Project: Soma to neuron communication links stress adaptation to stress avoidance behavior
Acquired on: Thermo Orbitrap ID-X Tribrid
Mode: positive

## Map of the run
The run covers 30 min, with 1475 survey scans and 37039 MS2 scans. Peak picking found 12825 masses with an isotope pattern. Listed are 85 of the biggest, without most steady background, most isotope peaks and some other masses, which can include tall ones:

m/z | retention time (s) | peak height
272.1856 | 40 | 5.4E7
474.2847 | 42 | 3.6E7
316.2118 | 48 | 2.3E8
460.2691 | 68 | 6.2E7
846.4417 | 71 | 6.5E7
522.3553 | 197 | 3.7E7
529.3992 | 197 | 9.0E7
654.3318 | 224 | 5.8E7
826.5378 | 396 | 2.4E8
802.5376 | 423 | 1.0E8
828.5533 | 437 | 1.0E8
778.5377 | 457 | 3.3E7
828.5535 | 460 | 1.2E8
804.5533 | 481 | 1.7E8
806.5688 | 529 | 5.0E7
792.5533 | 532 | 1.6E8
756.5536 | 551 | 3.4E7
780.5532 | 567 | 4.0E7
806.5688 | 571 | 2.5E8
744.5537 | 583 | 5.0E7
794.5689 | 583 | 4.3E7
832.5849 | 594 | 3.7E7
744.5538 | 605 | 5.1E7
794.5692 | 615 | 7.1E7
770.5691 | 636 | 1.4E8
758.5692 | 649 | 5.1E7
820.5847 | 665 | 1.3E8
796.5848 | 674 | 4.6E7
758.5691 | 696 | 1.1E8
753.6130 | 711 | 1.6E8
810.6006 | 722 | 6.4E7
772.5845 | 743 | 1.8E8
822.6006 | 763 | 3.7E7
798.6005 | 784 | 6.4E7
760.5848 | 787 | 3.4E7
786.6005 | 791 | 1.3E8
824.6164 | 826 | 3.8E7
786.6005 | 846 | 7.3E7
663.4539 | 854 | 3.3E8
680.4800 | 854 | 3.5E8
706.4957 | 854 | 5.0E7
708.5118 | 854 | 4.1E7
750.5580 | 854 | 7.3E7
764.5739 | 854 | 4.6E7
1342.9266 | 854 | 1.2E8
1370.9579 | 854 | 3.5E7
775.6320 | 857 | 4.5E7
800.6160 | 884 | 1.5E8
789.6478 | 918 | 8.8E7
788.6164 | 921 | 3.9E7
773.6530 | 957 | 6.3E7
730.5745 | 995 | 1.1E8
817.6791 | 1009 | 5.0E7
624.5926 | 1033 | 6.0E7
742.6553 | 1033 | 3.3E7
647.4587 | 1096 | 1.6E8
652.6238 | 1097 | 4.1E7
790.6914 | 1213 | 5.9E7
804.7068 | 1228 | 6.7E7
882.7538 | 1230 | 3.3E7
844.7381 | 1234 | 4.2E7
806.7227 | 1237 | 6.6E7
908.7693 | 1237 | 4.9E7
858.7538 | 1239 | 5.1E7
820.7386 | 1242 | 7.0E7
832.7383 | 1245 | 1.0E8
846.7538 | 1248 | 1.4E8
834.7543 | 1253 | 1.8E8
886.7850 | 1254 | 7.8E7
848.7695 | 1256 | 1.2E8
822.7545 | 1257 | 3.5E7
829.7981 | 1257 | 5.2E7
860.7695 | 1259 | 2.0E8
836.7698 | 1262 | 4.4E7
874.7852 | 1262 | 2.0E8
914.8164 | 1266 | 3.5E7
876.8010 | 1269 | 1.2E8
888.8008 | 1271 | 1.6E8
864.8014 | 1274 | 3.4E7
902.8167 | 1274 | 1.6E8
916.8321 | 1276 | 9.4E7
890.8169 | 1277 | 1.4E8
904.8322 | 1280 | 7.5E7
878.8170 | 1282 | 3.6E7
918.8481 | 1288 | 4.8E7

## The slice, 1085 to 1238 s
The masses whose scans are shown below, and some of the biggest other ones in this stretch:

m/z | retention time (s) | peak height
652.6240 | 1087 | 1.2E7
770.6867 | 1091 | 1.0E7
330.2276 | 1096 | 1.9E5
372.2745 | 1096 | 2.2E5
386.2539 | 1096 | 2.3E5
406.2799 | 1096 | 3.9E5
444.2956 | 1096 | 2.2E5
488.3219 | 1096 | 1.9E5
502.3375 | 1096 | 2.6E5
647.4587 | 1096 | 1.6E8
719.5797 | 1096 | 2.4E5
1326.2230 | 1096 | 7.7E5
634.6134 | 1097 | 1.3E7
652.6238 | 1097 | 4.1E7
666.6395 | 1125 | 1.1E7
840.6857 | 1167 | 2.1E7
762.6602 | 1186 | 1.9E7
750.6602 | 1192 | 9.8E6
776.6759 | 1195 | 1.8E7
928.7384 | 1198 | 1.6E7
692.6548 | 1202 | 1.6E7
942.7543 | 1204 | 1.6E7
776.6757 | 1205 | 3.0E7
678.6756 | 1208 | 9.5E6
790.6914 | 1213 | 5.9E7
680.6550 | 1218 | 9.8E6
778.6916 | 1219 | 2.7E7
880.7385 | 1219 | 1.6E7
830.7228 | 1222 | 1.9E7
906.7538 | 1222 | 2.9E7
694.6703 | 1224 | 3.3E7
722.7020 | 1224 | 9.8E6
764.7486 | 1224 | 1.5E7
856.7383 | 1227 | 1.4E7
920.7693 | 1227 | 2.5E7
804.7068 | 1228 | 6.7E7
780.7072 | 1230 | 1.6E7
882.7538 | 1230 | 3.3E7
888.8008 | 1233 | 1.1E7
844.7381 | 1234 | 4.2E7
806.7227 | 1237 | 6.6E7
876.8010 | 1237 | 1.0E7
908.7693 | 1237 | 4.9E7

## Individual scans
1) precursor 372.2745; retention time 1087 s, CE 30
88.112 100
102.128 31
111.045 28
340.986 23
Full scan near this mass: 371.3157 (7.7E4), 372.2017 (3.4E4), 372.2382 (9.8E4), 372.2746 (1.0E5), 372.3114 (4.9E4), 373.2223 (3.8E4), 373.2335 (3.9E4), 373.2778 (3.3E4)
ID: Tentative composition C20H38NO5+. The spectrum may be mixed.
Peaks:
88.112: C5H14N+
102.128: C6H16N+

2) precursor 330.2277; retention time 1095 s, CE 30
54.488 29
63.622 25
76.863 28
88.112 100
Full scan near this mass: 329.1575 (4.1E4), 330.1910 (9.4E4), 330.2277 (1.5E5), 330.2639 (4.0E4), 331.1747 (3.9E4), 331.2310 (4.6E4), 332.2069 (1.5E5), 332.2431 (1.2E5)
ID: Tentative composition C17H32NO5+. A better scan would help confirm this.
Peaks:
88.112: C5H14N+

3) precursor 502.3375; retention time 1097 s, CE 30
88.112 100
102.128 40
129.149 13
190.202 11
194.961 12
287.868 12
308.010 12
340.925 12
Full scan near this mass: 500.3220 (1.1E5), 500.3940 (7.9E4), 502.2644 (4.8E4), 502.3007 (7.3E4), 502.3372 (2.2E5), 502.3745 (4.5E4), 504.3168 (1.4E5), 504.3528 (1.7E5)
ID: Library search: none. Formula: undetermined. Fragments with one fitting formula: 102.128 C6H16N+, 88.112 C5H14N+.

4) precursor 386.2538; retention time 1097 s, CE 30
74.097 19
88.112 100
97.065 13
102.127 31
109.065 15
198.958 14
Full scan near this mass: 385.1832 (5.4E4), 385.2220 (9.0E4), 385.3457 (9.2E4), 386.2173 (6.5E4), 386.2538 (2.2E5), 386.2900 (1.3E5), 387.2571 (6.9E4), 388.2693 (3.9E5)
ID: Tentative composition C20H36NO6+. A better scan would help confirm this.
Peaks:
74.097: C4H12N+
88.112: C5H14N+
97.065: C6H9O+
102.127: C6H16N+
109.065: C7H9O+

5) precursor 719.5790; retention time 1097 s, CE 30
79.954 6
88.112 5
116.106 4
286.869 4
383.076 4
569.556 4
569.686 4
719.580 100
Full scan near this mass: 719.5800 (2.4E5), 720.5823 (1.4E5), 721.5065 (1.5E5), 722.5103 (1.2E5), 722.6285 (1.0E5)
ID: The ion is C42H80NaO7+. This ion alone may not settle the call.

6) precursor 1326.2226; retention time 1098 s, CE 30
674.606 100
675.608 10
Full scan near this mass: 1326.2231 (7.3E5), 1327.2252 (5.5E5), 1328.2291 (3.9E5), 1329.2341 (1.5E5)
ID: The ion is C82H162N2NaO8+. This ion alone may not settle the call. Much of the strong signal is not assigned to this ion.

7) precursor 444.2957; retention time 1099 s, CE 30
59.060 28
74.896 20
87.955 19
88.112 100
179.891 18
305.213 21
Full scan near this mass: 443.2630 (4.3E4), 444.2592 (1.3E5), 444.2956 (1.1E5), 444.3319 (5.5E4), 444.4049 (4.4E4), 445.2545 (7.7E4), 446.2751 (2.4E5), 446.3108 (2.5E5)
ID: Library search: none. Formula: undetermined. Fragments with one fitting formula: 88.112 C5H14N+, 59.060 C2H7N2+. The spectrum may be mixed.

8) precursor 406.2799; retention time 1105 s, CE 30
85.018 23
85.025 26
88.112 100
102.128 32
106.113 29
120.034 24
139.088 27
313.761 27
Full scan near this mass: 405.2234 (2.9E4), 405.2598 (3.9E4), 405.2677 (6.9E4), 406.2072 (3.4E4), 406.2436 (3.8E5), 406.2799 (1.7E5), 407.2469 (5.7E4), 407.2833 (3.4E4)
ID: Tentative composition C20H40NO7+. This ion alone may not settle the call. Much of the strong signal is not assigned to this ion. The spectrum may be mixed.

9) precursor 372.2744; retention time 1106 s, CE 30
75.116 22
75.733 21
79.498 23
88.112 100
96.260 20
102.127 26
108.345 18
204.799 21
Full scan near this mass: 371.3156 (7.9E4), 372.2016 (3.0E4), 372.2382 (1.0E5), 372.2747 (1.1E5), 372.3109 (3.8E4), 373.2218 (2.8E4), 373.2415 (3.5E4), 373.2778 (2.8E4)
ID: Tentative composition C20H38NO5+. The spectrum may be mixed.
Possible structures for C20H34O5 [M+NH4]+ (probability):
PGD1, CCCCCC(O)C=CC1C(=O)CC(O)C1CCCCCCC(=O)O 0.26
alprostadil, CCCCCC(O)C=CC1C(O)CC(=O)C1CCCCCCC(=O)O 0.04
none of these 0.70
Peaks:
88.112: C5H14N+
102.127: C6H16N+

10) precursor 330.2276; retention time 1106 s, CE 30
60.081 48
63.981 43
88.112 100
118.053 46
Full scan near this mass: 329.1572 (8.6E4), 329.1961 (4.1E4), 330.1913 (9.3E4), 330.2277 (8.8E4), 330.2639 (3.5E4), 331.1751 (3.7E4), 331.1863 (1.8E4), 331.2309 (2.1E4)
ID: Tentative composition C17H32NO5+. The spectrum may be mixed.
Peaks:
60.081: C3H10N+
88.112: C5H14N+

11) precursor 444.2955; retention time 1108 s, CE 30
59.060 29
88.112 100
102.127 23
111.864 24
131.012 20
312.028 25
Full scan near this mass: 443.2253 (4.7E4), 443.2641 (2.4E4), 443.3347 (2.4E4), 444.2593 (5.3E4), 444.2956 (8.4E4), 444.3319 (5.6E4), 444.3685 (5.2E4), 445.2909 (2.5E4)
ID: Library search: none. Formula: undetermined. Fragments with one fitting formula: 102.127 C6H16N+, 88.112 C5H14N+, 59.060 C2H7N2+. The spectrum may be mixed.

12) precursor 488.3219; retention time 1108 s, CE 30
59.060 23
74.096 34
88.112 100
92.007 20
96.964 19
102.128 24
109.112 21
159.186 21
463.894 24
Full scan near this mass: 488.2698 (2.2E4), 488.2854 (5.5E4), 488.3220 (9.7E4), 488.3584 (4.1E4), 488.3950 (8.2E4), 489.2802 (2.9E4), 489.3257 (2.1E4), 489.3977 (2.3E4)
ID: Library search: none. Formula: undetermined. Fragments with one fitting formula: 159.186 C9H23N2+, 102.128 C6H16N+, 88.112 C5H14N+, 74.096 C4H12N+, 59.060 C2H7N2+. The spectrum may be mixed.

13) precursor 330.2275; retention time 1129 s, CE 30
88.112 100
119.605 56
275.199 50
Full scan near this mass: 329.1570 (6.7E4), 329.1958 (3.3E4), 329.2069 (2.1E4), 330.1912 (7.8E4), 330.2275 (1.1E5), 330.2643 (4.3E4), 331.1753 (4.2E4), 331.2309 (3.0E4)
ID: The ion is C17H32NO5+. A better scan would help confirm this. Much of the strong signal is not assigned to this ion. The spectrum may be mixed.

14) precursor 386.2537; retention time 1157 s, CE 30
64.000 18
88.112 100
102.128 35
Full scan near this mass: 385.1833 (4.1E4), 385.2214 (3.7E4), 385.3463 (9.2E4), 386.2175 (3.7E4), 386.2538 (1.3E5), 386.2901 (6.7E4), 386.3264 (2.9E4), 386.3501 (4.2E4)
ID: Tentative composition C20H36NO6+. A better scan would help confirm this. The spectrum may be mixed.
Peaks:
88.112: C5H14N+
102.128: C6H16N+

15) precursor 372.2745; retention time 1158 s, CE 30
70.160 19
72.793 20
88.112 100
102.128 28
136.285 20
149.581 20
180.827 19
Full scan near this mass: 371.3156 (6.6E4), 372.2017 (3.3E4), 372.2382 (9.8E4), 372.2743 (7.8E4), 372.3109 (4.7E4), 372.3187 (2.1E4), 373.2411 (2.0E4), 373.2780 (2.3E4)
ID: Tentative composition C20H38NO5+. The spectrum may be mixed.
Possible structures for C20H34O5 [M+NH4]+ (probability):
PGD1, CCCCCC(O)C=CC1C(=O)CC(O)C1CCCCCCC(=O)O 0.26
alprostadil, CCCCCC(O)C=CC1C(O)CC(=O)C1CCCCCCC(=O)O 0.03
none of these 0.71
Peaks:
88.112: C5H14N+
102.128: C6H16N+

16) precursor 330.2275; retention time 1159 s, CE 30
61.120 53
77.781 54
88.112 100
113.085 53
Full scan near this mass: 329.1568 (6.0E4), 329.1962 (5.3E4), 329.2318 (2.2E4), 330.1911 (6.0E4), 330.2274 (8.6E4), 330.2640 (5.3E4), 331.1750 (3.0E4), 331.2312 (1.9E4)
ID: The ion is C17H32NO5+. A better scan would help confirm this. The spectrum may be mixed.

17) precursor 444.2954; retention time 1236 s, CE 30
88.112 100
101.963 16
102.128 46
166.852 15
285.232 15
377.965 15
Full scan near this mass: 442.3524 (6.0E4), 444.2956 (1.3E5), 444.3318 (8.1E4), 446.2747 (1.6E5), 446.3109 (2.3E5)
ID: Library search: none. Ranked ion formulas (unconfirmed): C23H42NO7+, score 0.29. Fragments with one fitting formula: 102.128 C6H16N+, 88.112 C5H14N+.

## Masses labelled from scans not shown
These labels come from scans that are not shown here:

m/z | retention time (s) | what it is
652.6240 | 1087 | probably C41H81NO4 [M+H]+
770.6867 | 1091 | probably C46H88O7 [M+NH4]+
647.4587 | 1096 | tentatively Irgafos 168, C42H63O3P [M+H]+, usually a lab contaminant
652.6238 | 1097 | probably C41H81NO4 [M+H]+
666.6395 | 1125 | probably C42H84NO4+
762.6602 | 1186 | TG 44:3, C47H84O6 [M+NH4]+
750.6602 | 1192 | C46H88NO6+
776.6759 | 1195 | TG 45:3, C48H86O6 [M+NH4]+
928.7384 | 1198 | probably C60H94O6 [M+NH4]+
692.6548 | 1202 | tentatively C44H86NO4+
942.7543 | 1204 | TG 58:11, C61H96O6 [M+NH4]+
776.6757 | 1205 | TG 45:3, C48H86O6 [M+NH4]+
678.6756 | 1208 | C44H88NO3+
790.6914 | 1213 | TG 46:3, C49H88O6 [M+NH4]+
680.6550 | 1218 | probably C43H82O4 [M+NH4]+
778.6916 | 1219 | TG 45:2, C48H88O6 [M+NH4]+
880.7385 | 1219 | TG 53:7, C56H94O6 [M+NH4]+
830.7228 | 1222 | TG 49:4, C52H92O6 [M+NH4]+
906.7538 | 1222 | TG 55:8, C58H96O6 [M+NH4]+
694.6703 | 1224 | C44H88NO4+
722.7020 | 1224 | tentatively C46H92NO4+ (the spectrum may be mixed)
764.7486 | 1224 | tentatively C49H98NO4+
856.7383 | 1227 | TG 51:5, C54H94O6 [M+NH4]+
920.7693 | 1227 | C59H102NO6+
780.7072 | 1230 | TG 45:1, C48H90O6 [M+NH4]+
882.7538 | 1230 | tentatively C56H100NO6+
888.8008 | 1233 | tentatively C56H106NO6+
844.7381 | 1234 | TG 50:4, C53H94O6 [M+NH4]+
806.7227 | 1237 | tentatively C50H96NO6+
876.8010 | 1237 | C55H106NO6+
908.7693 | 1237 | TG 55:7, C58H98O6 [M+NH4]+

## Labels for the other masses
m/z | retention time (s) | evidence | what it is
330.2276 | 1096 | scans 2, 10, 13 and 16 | tentatively C17H32NO5+
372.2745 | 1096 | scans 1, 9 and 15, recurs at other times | tentatively C20H38NO5+ (the spectrum may be mixed) (perhaps background, or a peak's tail)
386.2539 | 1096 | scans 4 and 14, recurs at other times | tentatively C20H36NO6+ (perhaps background, or a peak's tail)
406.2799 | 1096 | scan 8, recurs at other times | tentatively C20H40NO7+ (the spectrum may be mixed) (perhaps background, or a peak's tail)
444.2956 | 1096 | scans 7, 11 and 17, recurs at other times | unassigned (perhaps background, or a peak's tail)
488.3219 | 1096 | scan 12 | unassigned
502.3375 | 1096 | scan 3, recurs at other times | unassigned (perhaps background, or a peak's tail)
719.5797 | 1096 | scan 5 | probably C42H80NaO7+
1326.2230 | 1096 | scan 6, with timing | probably [2M+Na]+ of the molecule that gives 652.6238 (C41H81NO4)
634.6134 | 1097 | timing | probably [M+H-H2O]+ of the molecule that gives 652.6238 (C41H81NO4)
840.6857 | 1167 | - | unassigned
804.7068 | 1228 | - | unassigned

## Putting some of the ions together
- At 1097 s, 3 masses probably come from one molecule, C41H81NO4: 652.6238 [M+H]+, 634.6134 [M+H-H2O]+ and 1326.2230 [2M+Na]+.